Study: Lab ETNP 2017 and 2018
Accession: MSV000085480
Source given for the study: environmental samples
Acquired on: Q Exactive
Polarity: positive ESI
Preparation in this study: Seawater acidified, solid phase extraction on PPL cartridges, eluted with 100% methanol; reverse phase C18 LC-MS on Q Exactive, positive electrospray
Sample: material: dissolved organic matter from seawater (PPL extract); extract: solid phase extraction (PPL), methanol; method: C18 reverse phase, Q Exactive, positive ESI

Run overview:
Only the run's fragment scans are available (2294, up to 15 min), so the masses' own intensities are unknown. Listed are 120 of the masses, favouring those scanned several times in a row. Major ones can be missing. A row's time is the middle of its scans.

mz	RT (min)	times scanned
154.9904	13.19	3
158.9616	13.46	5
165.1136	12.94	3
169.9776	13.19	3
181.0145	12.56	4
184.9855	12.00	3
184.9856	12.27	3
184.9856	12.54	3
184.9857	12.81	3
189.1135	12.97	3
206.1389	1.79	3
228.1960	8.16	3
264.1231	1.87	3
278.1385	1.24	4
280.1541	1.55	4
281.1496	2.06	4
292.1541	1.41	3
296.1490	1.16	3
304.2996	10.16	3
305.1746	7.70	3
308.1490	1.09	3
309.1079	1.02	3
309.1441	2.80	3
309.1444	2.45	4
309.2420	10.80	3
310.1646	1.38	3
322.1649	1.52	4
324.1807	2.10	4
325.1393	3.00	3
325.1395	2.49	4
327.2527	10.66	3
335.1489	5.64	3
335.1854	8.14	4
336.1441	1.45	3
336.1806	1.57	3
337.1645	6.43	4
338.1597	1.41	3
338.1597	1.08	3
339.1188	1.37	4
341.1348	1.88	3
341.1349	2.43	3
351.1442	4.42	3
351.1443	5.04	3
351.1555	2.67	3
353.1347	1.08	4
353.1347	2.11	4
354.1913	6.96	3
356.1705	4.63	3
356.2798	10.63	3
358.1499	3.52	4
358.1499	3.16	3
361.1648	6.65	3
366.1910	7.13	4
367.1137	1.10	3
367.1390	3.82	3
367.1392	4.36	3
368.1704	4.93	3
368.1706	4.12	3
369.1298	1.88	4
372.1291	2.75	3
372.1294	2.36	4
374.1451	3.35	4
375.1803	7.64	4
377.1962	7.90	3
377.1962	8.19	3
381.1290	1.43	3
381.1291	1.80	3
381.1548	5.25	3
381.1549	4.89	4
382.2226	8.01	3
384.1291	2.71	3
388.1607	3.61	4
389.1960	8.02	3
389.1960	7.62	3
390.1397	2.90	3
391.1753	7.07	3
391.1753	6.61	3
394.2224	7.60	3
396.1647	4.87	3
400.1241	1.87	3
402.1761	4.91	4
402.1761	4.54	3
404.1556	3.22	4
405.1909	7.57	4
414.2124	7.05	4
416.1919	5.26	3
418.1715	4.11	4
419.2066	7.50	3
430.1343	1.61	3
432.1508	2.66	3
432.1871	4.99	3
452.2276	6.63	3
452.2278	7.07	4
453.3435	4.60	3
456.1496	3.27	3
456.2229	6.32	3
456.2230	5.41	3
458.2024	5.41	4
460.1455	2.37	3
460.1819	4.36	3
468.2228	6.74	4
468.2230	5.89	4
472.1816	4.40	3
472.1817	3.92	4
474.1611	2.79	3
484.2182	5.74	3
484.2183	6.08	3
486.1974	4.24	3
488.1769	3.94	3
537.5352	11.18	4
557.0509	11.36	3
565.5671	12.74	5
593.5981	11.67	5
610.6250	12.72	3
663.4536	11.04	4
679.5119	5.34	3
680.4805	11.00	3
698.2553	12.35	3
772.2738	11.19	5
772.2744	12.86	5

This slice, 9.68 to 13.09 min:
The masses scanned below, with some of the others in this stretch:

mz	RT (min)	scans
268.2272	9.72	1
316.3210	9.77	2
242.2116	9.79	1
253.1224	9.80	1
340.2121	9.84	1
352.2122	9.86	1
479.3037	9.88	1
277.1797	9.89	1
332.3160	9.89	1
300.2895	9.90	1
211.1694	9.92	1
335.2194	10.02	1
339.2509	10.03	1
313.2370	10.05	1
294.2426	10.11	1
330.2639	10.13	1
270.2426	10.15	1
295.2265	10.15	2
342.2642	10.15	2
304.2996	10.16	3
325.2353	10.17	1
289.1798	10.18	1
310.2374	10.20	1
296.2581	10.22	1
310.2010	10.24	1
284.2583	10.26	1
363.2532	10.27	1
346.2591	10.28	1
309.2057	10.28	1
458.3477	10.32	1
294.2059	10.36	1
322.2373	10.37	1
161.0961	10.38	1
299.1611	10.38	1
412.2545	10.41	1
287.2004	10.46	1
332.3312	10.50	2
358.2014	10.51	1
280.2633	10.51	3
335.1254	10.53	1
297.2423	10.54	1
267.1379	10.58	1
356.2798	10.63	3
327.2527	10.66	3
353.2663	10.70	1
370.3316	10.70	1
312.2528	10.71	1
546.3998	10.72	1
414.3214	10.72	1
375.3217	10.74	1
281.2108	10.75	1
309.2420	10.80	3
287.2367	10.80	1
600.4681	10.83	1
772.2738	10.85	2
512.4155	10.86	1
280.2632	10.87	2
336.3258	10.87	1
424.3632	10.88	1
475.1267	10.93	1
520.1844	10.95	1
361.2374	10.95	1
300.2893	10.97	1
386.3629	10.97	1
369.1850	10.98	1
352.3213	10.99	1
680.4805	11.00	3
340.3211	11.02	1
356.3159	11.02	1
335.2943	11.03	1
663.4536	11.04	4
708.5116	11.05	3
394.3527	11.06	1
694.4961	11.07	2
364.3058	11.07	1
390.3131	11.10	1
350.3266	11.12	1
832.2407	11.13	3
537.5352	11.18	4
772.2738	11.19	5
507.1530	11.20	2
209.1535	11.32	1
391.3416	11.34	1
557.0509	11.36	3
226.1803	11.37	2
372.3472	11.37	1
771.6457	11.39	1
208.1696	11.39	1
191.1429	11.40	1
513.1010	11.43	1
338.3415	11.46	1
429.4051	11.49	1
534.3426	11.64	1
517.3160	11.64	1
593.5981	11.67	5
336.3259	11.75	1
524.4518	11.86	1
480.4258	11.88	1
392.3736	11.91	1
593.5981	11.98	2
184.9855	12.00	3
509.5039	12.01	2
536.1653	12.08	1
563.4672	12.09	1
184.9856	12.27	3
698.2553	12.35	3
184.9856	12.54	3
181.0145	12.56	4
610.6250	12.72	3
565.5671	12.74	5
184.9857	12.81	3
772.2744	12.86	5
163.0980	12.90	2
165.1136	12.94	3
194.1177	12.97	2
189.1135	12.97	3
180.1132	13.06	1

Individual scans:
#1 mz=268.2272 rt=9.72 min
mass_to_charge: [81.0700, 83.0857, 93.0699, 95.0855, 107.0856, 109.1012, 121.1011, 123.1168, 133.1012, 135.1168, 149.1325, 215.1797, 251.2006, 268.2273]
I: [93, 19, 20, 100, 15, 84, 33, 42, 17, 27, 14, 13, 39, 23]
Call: Ion formula C16H30NO2+; adduct and structure open. Confidence 0.97.
Fragment ions:
- 81.0700 = C6H9+
- 83.0857 = C6H11+
- 93.0699 = C7H9+
- 95.0855 = C7H11+
- 107.0856 = C8H11+
- 109.1012 = C8H13+
- 121.1011 = C9H13+
- 123.1168 = C9H15+
- 133.1012 = C10H13+
- 135.1168 = C10H15+
- 149.1325 = C11H17+
- 215.1797 = C16H23+
- 251.2006 = C16H27O2+
- 268.2273 = C16H30NO2+ precursor

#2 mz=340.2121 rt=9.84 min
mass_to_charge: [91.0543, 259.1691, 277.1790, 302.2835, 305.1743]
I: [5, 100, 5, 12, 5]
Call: Ion formula probably C18H30NO5+. Confidence 0.73.
Fragment ions:
- 91.0543 = C7H7+
- 259.1691 = C17H23O2+
- 277.1790 = C17H25O3+
- 305.1743 = C18H25O4+

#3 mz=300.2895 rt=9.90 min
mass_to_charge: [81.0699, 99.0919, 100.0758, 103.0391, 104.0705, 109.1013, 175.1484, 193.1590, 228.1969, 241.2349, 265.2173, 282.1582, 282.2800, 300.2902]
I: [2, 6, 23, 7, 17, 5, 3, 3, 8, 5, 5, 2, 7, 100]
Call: Ion formula C18H38NO2+; adduct and structure open. Confidence 0.99.
Fragment ions:
- 81.0699 = C6H9+
- 100.0758 = C5H10NO+
- 104.0705 = C4H10NO2+
- 109.1013 = C8H13+
- 228.1969 = C13H26NO2+
- 282.2800 = C18H36NO+
- 300.2902 = C18H38NO2+ precursor

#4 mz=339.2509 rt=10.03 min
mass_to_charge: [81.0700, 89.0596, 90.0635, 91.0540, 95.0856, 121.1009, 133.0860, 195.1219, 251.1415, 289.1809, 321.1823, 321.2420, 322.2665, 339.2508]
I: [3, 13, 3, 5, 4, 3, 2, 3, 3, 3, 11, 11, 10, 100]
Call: Small ions: 133.0860 C6H13O3+, 121.1009 C9H13+, 95.0856 C7H11+, 91.0540 C7H7+, 89.0596 C4H9O2+, 81.0700 C6H9+. Commonly read as 133.0860 (polyethylene glycol unit), 91.0540 (benzyl or tropylium), 89.0596 (polyethylene glycol unit), though other structures fit. No formula scored well. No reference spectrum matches.

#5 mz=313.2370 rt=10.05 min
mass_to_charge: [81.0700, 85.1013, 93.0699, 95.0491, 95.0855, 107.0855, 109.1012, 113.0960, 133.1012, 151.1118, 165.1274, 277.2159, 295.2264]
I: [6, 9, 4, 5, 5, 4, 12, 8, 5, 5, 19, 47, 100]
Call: Level 3: related to FA 18:2;O, with +O (+15.9949 Da). (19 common, 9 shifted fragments) Ion C18H33O4+, neutral C18H32O4. The formula is firmer than the structure.
Fragment ions:
- 81.0700 = C6H9+
- 93.0699 = C7H9+
- 95.0491 = C6H7O+
- 95.0855 = C7H11+
- 107.0855 = C8H11+
- 109.1012 = C8H13+
- 113.0960 = C7H13O+
- 133.1012 = C10H13+
- 151.1118 = C10H15O+
- 165.1274 = C11H17O+
- 277.2159 = C18H29O2+
- 295.2264 = C18H31O3+

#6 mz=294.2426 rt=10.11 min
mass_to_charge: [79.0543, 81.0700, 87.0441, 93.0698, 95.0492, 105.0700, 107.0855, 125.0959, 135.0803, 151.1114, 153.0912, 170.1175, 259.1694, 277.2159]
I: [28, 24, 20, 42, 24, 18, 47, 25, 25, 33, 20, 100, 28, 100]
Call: Ion formula C18H32NO2+; adduct and structure open. Confidence 0.98.
Fragment ions:
- 79.0543 = C6H7+
- 81.0700 = C6H9+
- 87.0441 = C4H7O2+
- 93.0698 = C7H9+
- 95.0492 = C6H7O+
- 105.0700 = C8H9+
- 107.0855 = C8H11+
- 125.0959 = C8H13O+
- 135.0803 = C9H11O+
- 151.1114 = C10H15O+
- 153.0912 = C9H13O2+
- 170.1175 = C9H16NO2+
- 277.2159 = C18H29O2+

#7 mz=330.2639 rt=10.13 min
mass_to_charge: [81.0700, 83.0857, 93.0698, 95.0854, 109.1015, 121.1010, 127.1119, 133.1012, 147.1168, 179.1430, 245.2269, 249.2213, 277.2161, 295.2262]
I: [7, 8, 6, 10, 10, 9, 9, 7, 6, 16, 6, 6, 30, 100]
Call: Ion formula C18H36NO4+; adduct and structure open. Confidence 1.00.
Fragment ions:
- 81.0700 = C6H9+
- 83.0857 = C6H11+
- 93.0698 = C7H9+
- 95.0854 = C7H11+
- 109.1015 = C8H13+
- 121.1010 = C9H13+
- 127.1119 = C8H15O+
- 133.1012 = C10H13+
- 147.1168 = C11H15+
- 179.1430 = C12H19O+
- 249.2213 = C17H29O+
- 277.2161 = C18H29O2+
- 295.2262 = C18H31O3+

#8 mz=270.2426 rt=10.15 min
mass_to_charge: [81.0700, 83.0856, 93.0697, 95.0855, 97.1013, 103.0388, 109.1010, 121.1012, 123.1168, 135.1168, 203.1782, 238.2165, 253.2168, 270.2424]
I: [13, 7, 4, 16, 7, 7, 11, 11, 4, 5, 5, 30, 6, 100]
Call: Likely formula C16H31NO2 ([M+H]+, ion C16H32NO2+). Confidence 0.87.
Possible structures for C16H31NO2 [M+H]+ (probability):
- COC(=O)CCCCCCCC=CCCCCCN (in silico) 11%
- not listed 89%
Fragment ions:
- 81.0700 = C6H9+
- 83.0856 = C6H11+
- 93.0697 = C7H9+
- 95.0855 = C7H11+
- 97.1013 = C7H13+
- 109.1010 = C8H13+
- 121.1012 = C9H13+
- 123.1168 = C9H15+
- 135.1168 = C10H15+
- 238.2165 = C15H28NO+
- 253.2168 = C16H29O2+
- 270.2424 = C16H32NO2+ precursor

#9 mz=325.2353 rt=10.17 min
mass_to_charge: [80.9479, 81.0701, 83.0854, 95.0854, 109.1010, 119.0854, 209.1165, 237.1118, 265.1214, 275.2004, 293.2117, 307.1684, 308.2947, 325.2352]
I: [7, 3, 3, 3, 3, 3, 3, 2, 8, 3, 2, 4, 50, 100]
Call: Ion formula probably C17H34NaO4+. This ion alone may not settle the call.

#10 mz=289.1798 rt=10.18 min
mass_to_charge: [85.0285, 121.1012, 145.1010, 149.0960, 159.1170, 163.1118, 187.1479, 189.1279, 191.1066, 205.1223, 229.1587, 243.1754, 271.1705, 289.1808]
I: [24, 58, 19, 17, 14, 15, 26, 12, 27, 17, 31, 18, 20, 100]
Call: Ion formula C18H25O3+; adduct and structure open. Confidence 1.00.
Fragment ions:
- 85.0285 = C4H5O2+
- 121.1012 = C9H13+
- 145.1010 = C11H13+
- 149.0960 = C10H13O+
- 159.1170 = C12H15+
- 163.1118 = C11H15O+
- 187.1479 = C14H19+
- 189.1279 = C13H17O+
- 191.1066 = C12H15O2+
- 205.1223 = C13H17O2+
- 229.1587 = C16H21O+
- 243.1754 = C17H23O+
- 271.1705 = C18H23O2+
- 289.1808 = C18H25O3+ precursor

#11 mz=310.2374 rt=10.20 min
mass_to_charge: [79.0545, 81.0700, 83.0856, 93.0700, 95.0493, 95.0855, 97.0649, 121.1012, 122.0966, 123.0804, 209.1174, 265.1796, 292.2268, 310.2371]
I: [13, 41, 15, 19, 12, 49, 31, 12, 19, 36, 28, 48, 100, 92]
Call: Ion formula C18H32NO3+; adduct and structure open. Confidence 1.00.
Fragment ions:
- 79.0545 = C6H7+
- 81.0700 = C6H9+
- 83.0856 = C6H11+
- 93.0700 = C7H9+
- 95.0493 = C6H7O+
- 95.0855 = C7H11+
- 97.0649 = C6H9O+
- 121.1012 = C9H13+
- 122.0966 = C8H12N+
- 123.0804 = C8H11O+
- 209.1174 = C12H17O3+
- 265.1796 = C16H25O3+
- 292.2268 = C18H30NO2+
- 310.2371 = C18H32NO3+ precursor

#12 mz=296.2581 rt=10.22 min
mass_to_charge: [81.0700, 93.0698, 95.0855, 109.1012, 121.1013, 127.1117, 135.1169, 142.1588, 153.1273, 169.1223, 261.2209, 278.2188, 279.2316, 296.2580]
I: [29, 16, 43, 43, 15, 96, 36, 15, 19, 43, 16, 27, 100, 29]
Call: Ion formula C18H34NO2+; adduct and structure open. Confidence 0.98.
Fragment ions:
- 81.0700 = C6H9+
- 93.0698 = C7H9+
- 95.0855 = C7H11+
- 109.1012 = C8H13+
- 121.1013 = C9H13+
- 127.1117 = C8H15O+
- 135.1169 = C10H15+
- 142.1588 = C9H20N+
- 153.1273 = C10H17O+
- 169.1223 = C10H17O2+
- 261.2209 = C18H29O+
- 279.2316 = C18H31O2+
- 296.2580 = C18H34NO2+ precursor

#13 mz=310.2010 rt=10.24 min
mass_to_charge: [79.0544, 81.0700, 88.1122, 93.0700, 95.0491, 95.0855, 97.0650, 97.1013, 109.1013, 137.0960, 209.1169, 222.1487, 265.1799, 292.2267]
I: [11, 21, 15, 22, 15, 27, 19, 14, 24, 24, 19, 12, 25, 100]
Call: Ion formula probably C17H28NO4+. Confidence 0.79.
Fragment ions:
- 79.0544 = C6H7+
- 81.0700 = C6H9+
- 88.1122 = C5H14N+
- 93.0700 = C7H9+
- 95.0491 = C6H7O+
- 95.0855 = C7H11+
- 97.0650 = C6H9O+
- 97.1013 = C7H13+
- 109.1013 = C8H13+
- 137.0960 = C9H13O+
- 209.1169 = C12H17O3+
- 222.1487 = C13H20NO2+
- 265.1799 = C16H25O3+

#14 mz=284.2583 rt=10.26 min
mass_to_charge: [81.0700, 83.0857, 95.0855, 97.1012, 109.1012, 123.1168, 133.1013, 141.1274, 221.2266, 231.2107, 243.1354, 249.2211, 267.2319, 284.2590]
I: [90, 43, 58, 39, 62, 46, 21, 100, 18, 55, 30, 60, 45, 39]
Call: Ion formula C17H34NO2+; adduct and structure open. Confidence 1.00.
Fragment ions:
- 81.0700 = C6H9+
- 83.0857 = C6H11+
- 95.0855 = C7H11+
- 97.1012 = C7H13+
- 109.1012 = C8H13+
- 123.1168 = C9H15+
- 133.1013 = C10H13+
- 141.1274 = C9H17O+
- 221.2266 = C16H29+
- 231.2107 = C17H27+
- 249.2211 = C17H29O+
- 267.2319 = C17H31O2+
- 284.2590 = C17H34NO2+ precursor

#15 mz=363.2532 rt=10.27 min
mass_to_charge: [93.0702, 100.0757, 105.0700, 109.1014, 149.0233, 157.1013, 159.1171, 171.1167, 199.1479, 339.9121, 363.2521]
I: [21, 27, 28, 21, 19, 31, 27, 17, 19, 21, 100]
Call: Ion formula C22H35O4+; adduct and structure open. Confidence 0.97.
Possible structures for C22H34O4 [M+H]+ (probability):
- COC1CCC2(C)C(=CC(O)C3C2CCC2(C)C3CCC23OCCO3)C1 29%
- Annosquamosin A (terpene), CC(=O)OCC1(O)CC23CCC4C(C)(C=O)CCCC4(C)C2CCC1C3 7%
- CC(=O)OC1CCC2C(CCC3C2CCC2(C)C(OC(C)=O)CCC32)C1 6%
- Linearol, C=C1CC23CC1CCC2C1(C)CCC(O)C(C)(COC(C)=O)C1CC3O 6%
- COC(=O)CC1(O)CCC2C3CC=C4CC(O)CCC4(C)C3CCC21C 6%
- not listed 46%
Fragment ions:
- 93.0702 = C7H9+
- 105.0700 = C8H9+
- 109.1014 = C8H13+
- 149.0233 = C8H5O3+
- 157.1013 = C12H13+
- 159.1171 = C12H15+
- 171.1167 = C13H15+
- 199.1479 = C15H19+
- 363.2521 = C22H35O4+ precursor

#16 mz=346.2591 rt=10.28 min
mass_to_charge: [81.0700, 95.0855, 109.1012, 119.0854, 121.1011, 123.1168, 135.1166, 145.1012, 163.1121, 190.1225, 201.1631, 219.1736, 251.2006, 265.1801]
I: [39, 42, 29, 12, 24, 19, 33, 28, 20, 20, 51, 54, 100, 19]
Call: Ion formula C18H36NO5+; adduct and structure open. Confidence 1.00.
Fragment ions:
- 81.0700 = C6H9+
- 95.0855 = C7H11+
- 109.1012 = C8H13+
- 119.0854 = C9H11+
- 121.1011 = C9H13+
- 123.1168 = C9H15+
- 135.1166 = C10H15+
- 145.1012 = C11H13+
- 163.1121 = C11H15O+
- 190.1225 = C12H16NO+
- 201.1631 = C15H21+
- 219.1736 = C15H23O+
- 251.2006 = C16H27O2+
- 265.1801 = C16H25O3+

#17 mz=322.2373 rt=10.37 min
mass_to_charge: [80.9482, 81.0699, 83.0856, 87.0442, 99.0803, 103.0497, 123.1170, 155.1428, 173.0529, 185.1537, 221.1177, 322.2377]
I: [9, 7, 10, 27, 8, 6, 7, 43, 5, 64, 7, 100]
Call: Ion formula probably C19H32NO3+. Confidence 0.62.
Fragment ions:
- 81.0699 = C6H9+
- 83.0856 = C6H11+
- 87.0442 = C4H7O2+
- 99.0803 = C6H11O+
- 123.1170 = C9H15+
- 155.1428 = C10H19O+
- 185.1537 = C11H21O2+
- 221.1177 = C13H17O3+
- 322.2377 = C19H32NO3+ precursor

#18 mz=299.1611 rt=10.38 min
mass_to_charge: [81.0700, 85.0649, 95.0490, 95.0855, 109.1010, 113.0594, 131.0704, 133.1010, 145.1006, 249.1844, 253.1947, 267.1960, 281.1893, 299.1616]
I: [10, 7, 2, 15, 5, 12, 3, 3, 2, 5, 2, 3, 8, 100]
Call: Ion formula C17H24NaO3+; adduct and structure open. This ion alone may not settle the call. Confidence 0.96.
Fragment ions:
- 81.0700 = C6H9+
- 85.0649 = C5H9O+
- 95.0490 = C6H7O+
- 95.0855 = C7H11+
- 109.1010 = C8H13+
- 113.0594 = C6H9O2+
- 131.0704 = C6H11O3+
- 133.1010 = C10H13+
- 145.1006 = C11H13+
- 299.1616 = C17H24NaO3+ precursor

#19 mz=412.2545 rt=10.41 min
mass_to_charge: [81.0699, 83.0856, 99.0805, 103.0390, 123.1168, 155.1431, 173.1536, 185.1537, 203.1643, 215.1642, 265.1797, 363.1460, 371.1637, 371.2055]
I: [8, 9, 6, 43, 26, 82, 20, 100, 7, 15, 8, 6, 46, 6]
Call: Likely formula C18H34O9 ([M+NH4]+, ion C18H38NO9+). Confidence 0.94.
Fragment ions:
- 81.0699 = C6H9+
- 83.0856 = C6H11+
- 99.0805 = C6H11O+
- 103.0390 = C4H7O3+
- 123.1168 = C9H15+
- 155.1431 = C10H19O+
- 173.1536 = C10H21O2+
- 185.1537 = C11H21O2+
- 203.1643 = C11H23O3+
- 215.1642 = C12H23O3+
- 265.1797 = C16H25O3+

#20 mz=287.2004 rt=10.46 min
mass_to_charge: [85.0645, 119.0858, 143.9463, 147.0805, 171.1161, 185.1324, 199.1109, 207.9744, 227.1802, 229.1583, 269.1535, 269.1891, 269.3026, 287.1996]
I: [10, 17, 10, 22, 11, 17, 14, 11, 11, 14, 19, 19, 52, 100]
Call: Ion formula probably C19H27O2+. Confidence 0.74.
Fragment ions:
- 85.0645 = C5H9O+
- 119.0858 = C9H11+
- 147.0805 = C10H11O+
- 171.1161 = C13H15+
- 185.1324 = C14H17+
- 199.1109 = C14H15O+
- 227.1802 = C17H23+
- 229.1583 = C16H21O+
- 269.1891 = C19H25O+
- 287.1996 = C19H27O2+ precursor

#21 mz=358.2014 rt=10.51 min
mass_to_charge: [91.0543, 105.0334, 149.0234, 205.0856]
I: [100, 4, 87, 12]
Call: Ion formula C21H28NO4+; adduct and structure open. Confidence 1.00. Class: Benzene and substituted derivatives.
Fragment ions:
- 91.0543 = C7H7+
- 105.0334 = C7H5O+
- 149.0234 = C8H5O3+
- 205.0856 = C12H13O3+

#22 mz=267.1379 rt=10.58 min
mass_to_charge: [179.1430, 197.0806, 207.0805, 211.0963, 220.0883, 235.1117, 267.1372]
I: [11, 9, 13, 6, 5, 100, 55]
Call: Ion formula C18H19O2+; adduct and structure open. Confidence 0.99.
Fragment ions:
- 207.0805 = C15H11O+
- 235.1117 = C17H15O+
- 267.1372 = C18H19O2+ precursor

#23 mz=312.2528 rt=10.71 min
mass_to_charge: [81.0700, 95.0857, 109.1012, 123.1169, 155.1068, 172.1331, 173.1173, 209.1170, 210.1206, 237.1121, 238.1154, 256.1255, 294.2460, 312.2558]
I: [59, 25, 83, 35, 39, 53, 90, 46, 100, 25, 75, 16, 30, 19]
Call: Ion formula probably C18H34NO3+. Confidence 0.81.
Fragment ions:
- 81.0700 = C6H9+
- 95.0857 = C7H11+
- 109.1012 = C8H13+
- 123.1169 = C9H15+
- 155.1068 = C9H15O2+
- 172.1331 = C9H18NO2+
- 173.1173 = C9H17O3+
- 312.2558 = C18H34NO3+ precursor

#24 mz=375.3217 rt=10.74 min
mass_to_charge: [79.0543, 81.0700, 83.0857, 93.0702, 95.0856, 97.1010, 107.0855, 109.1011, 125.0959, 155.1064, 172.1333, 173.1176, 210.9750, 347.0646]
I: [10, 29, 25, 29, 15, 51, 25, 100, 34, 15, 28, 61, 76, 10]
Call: Small ions: 173.1176 C9H17O3+, 172.1333 C9H18NO2+, 109.1011 C8H13+, 107.0855 C8H11+, 97.1010 C7H13+, 95.0856 C7H11+, 93.0702 C7H9+, 83.0857 C6H11+, 81.0700 C6H9+, 79.0543 C6H7+. No formula scored well. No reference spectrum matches.

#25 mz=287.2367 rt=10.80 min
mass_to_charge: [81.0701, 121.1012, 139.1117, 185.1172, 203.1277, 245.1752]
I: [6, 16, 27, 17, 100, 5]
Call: Ion formula C20H31O+; adduct and structure open. Much of the strong signal is not assigned to this ion.

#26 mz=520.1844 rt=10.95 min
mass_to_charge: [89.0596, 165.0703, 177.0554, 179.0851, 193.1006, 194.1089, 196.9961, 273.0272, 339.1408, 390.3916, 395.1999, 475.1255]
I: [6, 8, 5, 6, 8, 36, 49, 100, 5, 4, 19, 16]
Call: Losses from the precursor: C2H7N to 475.1255. Small ions: 89.0596 C4H9O2+. Candidate ion formulas, none certain: C29H27N3NaO5+, score 0.12. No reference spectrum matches.

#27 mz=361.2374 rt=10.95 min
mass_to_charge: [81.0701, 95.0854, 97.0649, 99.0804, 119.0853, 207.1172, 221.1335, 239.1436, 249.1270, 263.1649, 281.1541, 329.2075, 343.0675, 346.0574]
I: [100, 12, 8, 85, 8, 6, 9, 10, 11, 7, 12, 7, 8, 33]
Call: Ion formula C22H33O4+; adduct and structure open. Confidence 1.00.
Fragment ions:
- 81.0701 = C6H9+
- 95.0854 = C7H11+
- 97.0649 = C6H9O+
- 99.0804 = C6H11O+
- 119.0853 = C9H11+
- 263.1649 = C16H23O3+
- 281.1541 = C19H21O2+

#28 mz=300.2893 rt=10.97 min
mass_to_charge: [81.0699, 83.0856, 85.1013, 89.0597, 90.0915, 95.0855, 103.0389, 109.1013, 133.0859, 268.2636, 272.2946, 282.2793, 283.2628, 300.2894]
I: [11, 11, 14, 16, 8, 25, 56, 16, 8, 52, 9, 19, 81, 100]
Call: Ion formula C18H38NO2+; adduct and structure open. Confidence 1.00. Class: Organonitrogen compounds. Possibly formed in the source.
Fragment ions:
- 81.0699 = C6H9+
- 83.0856 = C6H11+
- 85.1013 = C6H13+
- 90.0915 = C4H12NO+
- 95.0855 = C7H11+
- 109.1013 = C8H13+
- 268.2636 = C17H34NO+
- 272.2946 = C17H38NO+
- 282.2793 = C18H36NO+
- 283.2628 = C18H35O2+
- 300.2894 = C18H38NO2+ precursor

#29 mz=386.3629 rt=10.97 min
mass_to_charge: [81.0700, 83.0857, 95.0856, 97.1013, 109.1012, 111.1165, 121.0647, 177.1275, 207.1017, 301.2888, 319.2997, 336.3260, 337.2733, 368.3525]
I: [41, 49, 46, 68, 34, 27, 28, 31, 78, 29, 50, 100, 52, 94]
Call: Likely formula C23H47NO3 ([M+H]+, ion C23H48NO3+). Confidence 0.84. Class: Fatty Acyls.
Fragment ions:
- 81.0700 = C6H9+
- 83.0857 = C6H11+
- 95.0856 = C7H11+
- 97.1013 = C7H13+
- 109.1012 = C8H13+
- 111.1165 = C8H15+
- 121.0647 = C8H9O+
- 177.1275 = C12H17O+
- 301.2888 = C22H37+
- 319.2997 = C22H39O+
- 336.3260 = C22H42NO+
- 368.3525 = C23H46NO2+

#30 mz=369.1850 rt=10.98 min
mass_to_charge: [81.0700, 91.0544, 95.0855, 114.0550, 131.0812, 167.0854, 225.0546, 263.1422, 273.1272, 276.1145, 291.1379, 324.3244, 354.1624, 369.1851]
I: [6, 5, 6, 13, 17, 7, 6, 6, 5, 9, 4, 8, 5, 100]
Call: Ion formula probably C26H25O2+. A better scan would help confirm this. Confidence 0.77.
Fragment ions:
- 81.0700 = C6H9+
- 91.0544 = C7H7+
- 95.0855 = C7H11+
- 167.0854 = C13H11+
- 263.1422 = C19H19O+
- 273.1272 = C20H17O+
- 276.1145 = C19H16O2+•
- 291.1379 = C20H19O2+
- 354.1624 = C25H22O2+•
- 369.1851 = C26H25O2+ precursor

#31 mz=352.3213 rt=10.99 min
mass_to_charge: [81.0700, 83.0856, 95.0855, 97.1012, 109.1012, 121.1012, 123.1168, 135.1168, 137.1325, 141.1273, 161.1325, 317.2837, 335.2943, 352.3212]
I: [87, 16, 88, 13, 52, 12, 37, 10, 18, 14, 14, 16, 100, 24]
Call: Tentatively the lipid FA 22:3 (C22H38O2, [M+NH4]+). Confidence 0.55.
Fragment ions:
- 81.0700 = C6H9+
- 83.0856 = C6H11+
- 95.0855 = C7H11+
- 97.1012 = C7H13+
- 109.1012 = C8H13+
- 121.1012 = C9H13+
- 123.1168 = C9H15+
- 135.1168 = C10H15+
- 137.1325 = C10H17+
- 141.1273 = C9H17O+
- 161.1325 = C12H17+
- 317.2837 = C22H37O+
- 335.2943 = C22H39O2+
- 352.3212 = C22H42NO2+ precursor

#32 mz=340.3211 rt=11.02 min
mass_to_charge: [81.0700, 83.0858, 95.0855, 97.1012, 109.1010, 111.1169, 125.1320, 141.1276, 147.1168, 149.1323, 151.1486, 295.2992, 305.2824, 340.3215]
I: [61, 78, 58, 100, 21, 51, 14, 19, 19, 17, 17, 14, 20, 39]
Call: Ion formula C21H42NO2+; adduct and structure open. Confidence 0.99.
Fragment ions:
- 81.0700 = C6H9+
- 83.0858 = C6H11+
- 95.0855 = C7H11+
- 97.1012 = C7H13+
- 109.1010 = C8H13+
- 111.1169 = C8H15+
- 125.1320 = C9H17+
- 141.1276 = C9H17O+
- 147.1168 = C11H15+
- 149.1323 = C11H17+
- 151.1486 = C11H19+
- 295.2992 = C20H39O+
- 340.3215 = C21H42NO2+ precursor

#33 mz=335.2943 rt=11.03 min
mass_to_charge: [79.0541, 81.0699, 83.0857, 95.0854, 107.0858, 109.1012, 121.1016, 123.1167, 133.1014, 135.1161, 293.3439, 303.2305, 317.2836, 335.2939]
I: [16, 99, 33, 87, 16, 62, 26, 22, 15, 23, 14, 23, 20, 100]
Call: Comes out with scan 31, and the two masses fit one molecule, C22H38O2, as [M+NH4]+ there and [M+H]+ here. So this ion is probably C22H39O2+.
Fragment ions:
- 79.0541 = C6H7+
- 81.0699 = C6H9+
- 83.0857 = C6H11+
- 95.0854 = C7H11+
- 107.0858 = C8H11+
- 109.1012 = C8H13+
- 121.1016 = C9H13+
- 123.1167 = C9H15+
- 133.1014 = C10H13+
- 135.1161 = C10H15+
- 317.2836 = C22H37O+
- 335.2939 = C22H39O2+ precursor

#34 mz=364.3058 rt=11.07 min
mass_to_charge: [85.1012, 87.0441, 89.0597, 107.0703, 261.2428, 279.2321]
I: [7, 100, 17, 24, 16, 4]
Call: Ion formula C19H42NO5+; adduct and structure open. Confidence 0.98.
Fragment ions:
- 85.1012 = C6H13+
- 87.0441 = C4H7O2+
- 107.0703 = C4H11O3+
- 261.2428 = C15H33O3+
- 279.2321 = C18H31O2+

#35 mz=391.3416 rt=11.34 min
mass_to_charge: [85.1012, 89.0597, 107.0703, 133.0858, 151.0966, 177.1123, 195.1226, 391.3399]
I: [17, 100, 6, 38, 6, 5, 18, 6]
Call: Ion formula C22H47O5+; adduct and structure open. Confidence 1.00. Class: Organooxygen compounds.
Fragment ions:
- 85.1012 = C6H13+
- 107.0703 = C4H11O3+
- 151.0966 = C6H15O4+
- 195.1226 = C8H19O5+
- 391.3399 = C22H47O5+ precursor

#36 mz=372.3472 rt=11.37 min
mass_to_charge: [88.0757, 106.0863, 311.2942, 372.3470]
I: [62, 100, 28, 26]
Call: [M+H]+ of C22H45NO3; probably N,N-bis(2-hydroxyethyl)octadecanamide, CCCCCCCCCCCCCCCCCC(=O)N(CCO)CCO or a near isomer. Confidence 0.77. Class: Fatty Acyls.
Fragment ions:
- 88.0757 = C4H10NO+
- 106.0863 = C4H12NO2+
- 311.2942 = C20H39O2+
- 372.3470 = C22H46NO3+ precursor

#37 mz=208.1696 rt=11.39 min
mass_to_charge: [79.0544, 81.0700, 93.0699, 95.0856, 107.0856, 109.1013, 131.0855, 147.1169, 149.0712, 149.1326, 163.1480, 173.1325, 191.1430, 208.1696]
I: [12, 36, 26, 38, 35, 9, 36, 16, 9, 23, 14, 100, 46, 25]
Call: Ion formula C13H22NO+; adduct and structure open. Confidence 0.99.
Fragment ions:
- 79.0544 = C6H7+
- 81.0700 = C6H9+
- 93.0699 = C7H9+
- 95.0856 = C7H11+
- 107.0856 = C8H11+
- 109.1013 = C8H13+
- 131.0855 = C10H11+
- 147.1169 = C11H15+
- 149.1326 = C11H17+
- 163.1480 = C12H19+
- 173.1325 = C13H17+
- 191.1430 = C13H19O+
- 208.1696 = C13H22NO+ precursor

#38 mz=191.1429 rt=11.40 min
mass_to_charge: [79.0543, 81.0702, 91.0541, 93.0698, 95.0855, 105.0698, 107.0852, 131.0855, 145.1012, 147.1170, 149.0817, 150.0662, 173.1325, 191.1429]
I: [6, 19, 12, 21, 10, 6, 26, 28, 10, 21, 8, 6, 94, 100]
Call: Ion formula C13H19O+; adduct and structure open. Confidence 1.00.
Fragment ions:
- 79.0543 = C6H7+
- 81.0702 = C6H9+
- 91.0541 = C7H7+
- 93.0698 = C7H9+
- 95.0855 = C7H11+
- 105.0698 = C8H9+
- 107.0852 = C8H11+
- 131.0855 = C10H11+
- 145.1012 = C11H13+
- 147.1170 = C11H15+
- 173.1325 = C13H17+
- 191.1429 = C13H19O+ precursor

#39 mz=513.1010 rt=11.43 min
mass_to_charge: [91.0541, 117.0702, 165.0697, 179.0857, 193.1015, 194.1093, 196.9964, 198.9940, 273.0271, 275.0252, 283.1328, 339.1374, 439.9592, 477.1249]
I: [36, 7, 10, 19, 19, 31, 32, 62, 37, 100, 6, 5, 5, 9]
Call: Small ions: 117.0702 C9H9+, 91.0541 C7H7+. Commonly read as 91.0541 (benzyl or tropylium), though other structures fit. No formula scored well. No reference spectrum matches.

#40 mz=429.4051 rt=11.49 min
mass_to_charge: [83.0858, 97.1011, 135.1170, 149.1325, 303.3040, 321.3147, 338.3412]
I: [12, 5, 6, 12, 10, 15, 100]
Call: Ion formula C25H53N2O3+; adduct and structure open. Confidence 0.97.
Fragment ions:
- 83.0858 = C6H11+
- 97.1011 = C7H13+
- 135.1170 = C10H15+
- 149.1325 = C11H17+
- 303.3040 = C22H39+
- 321.3147 = C22H41O+
- 338.3412 = C22H44NO+

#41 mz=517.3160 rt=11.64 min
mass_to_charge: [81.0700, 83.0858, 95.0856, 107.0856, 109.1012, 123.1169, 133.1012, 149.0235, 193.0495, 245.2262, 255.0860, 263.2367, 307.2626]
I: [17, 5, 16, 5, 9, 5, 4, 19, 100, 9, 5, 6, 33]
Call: Likely formula C30H44O7 ([M+H]+, ion C30H45O7+). Confidence 0.82.
Fragment ions:
- 81.0700 = C6H9+
- 83.0858 = C6H11+
- 95.0856 = C7H11+
- 107.0856 = C8H11+
- 109.1012 = C8H13+
- 123.1169 = C9H15+
- 133.1012 = C10H13+
- 149.0235 = C8H5O3+
- 193.0495 = C10H9O4+
- 245.2262 = C18H29+
- 255.0860 = C12H15O6+
- 263.2367 = C18H31O+
- 307.2626 = C20H35O2+

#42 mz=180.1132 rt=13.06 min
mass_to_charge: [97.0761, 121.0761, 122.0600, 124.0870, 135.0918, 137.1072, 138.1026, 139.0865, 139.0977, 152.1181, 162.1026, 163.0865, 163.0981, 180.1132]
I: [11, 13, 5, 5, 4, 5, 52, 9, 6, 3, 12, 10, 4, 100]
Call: Likely formula C9H13N3O ([M+H]+, ion C9H14N3O+). Confidence 0.81.
Fragment ions:
- 97.0761 = C5H9N2+
- 121.0761 = C7H9N2+
- 122.0600 = C7H8NO+
- 124.0870 = C6H10N3+
- 135.0918 = C8H11N2+
- 137.1072 = C8H13N2+
- 138.1026 = C7H12N3+
- 139.0865 = C7H11N2O+
- 152.1181 = C8H14N3+
- 162.1026 = C9H12N3+
- 163.0865 = C9H11N2O+
- 180.1132 = C9H14N3O+ precursor

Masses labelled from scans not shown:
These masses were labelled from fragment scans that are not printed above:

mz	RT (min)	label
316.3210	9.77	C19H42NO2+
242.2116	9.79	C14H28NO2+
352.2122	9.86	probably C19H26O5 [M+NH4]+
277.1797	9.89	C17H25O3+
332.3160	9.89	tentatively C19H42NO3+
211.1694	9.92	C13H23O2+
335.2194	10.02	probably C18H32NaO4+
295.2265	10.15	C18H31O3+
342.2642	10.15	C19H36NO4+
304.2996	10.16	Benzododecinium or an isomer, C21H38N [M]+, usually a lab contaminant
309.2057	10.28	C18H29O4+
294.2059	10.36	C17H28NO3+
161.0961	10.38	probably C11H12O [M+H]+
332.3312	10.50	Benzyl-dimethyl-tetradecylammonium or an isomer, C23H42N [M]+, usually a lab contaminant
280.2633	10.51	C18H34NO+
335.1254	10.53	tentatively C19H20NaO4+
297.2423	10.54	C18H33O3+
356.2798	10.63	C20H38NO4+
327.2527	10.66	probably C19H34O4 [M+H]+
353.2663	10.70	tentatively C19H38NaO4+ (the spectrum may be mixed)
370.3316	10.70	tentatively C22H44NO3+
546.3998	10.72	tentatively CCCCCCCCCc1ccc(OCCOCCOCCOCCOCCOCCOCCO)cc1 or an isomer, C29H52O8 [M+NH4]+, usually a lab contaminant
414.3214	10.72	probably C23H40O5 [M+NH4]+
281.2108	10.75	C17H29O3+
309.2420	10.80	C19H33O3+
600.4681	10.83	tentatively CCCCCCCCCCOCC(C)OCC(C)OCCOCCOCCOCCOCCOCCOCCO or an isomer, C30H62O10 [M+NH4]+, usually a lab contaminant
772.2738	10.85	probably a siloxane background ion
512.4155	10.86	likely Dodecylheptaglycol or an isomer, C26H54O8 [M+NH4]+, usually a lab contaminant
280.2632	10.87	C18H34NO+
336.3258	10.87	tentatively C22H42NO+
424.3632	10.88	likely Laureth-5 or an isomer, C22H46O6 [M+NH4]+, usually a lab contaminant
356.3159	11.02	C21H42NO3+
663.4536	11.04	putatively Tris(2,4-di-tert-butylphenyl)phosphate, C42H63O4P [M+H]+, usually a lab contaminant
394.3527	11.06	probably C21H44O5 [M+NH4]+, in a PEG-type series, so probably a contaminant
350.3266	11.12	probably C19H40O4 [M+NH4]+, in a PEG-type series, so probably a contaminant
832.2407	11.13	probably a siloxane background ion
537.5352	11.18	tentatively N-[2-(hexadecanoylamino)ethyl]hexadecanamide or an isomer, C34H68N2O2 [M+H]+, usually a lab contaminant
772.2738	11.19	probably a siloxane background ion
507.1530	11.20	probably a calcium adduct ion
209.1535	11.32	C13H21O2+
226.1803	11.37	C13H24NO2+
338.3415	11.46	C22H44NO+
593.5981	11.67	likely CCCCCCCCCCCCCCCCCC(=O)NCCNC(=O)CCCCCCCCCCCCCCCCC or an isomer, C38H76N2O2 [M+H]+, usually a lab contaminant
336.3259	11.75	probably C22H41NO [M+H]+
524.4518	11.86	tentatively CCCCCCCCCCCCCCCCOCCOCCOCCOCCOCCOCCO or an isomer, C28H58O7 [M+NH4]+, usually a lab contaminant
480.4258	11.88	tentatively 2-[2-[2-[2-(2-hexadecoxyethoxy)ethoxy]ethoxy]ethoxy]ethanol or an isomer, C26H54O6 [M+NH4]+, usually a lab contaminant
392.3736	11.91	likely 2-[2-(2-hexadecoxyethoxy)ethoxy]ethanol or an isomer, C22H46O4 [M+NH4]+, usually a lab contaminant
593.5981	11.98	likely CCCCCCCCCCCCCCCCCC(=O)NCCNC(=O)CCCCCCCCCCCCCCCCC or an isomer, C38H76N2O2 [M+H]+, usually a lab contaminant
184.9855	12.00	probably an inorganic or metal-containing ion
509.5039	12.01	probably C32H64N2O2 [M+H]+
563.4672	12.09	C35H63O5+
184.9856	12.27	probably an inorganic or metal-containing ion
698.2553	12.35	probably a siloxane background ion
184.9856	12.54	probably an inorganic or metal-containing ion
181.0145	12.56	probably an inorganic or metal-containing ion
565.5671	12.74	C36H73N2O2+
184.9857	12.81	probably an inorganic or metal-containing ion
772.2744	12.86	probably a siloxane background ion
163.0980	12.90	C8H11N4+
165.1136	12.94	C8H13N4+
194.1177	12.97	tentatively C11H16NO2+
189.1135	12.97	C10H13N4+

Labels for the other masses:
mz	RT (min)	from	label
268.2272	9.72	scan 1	C16H30NO2+
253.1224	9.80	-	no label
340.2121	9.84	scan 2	tentatively C18H30NO5+
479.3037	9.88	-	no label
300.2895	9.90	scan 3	C18H38NO2+
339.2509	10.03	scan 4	no label
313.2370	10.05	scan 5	C18H33O4+
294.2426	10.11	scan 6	C18H32NO2+
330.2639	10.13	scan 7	C18H36NO4+
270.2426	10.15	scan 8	probably C16H31NO2 [M+H]+
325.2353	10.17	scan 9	tentatively C17H34NaO4+
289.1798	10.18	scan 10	C18H25O3+
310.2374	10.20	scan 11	C18H32NO3+
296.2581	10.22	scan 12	C18H34NO2+
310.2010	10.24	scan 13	tentatively C17H28NO4+
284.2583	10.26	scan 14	C17H34NO2+
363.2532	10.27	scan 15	C22H35O4+
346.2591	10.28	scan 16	C18H36NO5+
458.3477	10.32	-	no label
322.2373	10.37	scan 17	tentatively C19H32NO3+
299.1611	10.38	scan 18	probably C17H24NaO3+
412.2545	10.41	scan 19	probably C18H34O9 [M+NH4]+
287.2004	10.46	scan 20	tentatively C19H27O2+
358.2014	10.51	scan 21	C21H28NO4+
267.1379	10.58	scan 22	C18H19O2+
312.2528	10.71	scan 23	tentatively C18H34NO3+
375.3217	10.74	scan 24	no label
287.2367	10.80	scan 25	probably C20H31O+ (the spectrum may be mixed)
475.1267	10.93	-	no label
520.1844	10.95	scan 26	no label
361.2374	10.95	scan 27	C22H33O4+
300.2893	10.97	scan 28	C18H38NO2+
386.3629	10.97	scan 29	probably C23H47NO3 [M+H]+
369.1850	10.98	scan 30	tentatively C26H25O2+
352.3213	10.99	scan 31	tentatively FA 22:3, C22H38O2 [M+NH4]+
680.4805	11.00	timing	probably [M+NH4]+ of the molecule that gives 663.4536 (putatively Tris(2,4-di-tert-butylphenyl)phosphate), usually a lab contaminant
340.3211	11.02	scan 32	C21H42NO2+
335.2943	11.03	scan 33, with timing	probably [M+H]+ of the molecule that gives 352.3213 (tentatively FA 22:3)
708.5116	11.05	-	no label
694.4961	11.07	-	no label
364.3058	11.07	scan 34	C19H42NO5+
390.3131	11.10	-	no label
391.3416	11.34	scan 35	C22H47O5+
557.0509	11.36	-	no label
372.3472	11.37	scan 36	likely N,N-bis(2-hydroxyethyl)octadecanamide or an isomer, C22H45NO3 [M+H]+, usually a lab contaminant
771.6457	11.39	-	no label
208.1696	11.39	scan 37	C13H22NO+
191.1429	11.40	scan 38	C13H19O+
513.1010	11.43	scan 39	no label
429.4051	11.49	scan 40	C25H53N2O3+
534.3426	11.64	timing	probably [M+NH4]+ of the molecule that gives 517.3160 (C30H44O7)
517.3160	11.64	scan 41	probably C30H44O7 [M+H]+
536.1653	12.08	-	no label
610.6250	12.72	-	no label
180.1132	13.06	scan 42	probably C9H13N3O [M+H]+

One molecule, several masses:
- At 10.99 min, 2 masses probably come from one molecule, tentatively FA 22:3 (C22H38O2): 352.3213 [M+NH4]+ and 335.2943 [M+H]+.
- At 11.04 min, 2 masses probably come from one molecule, putatively Tris(2,4-di-tert-butylphenyl)phosphate (C42H63O4P), usually a lab contaminant: 663.4536 [M+H]+ and 680.4805 [M+NH4]+.
- At 11.64 min, 2 masses probably come from one molecule, C30H44O7: 517.3160 [M+H]+ and 534.3426 [M+NH4]+.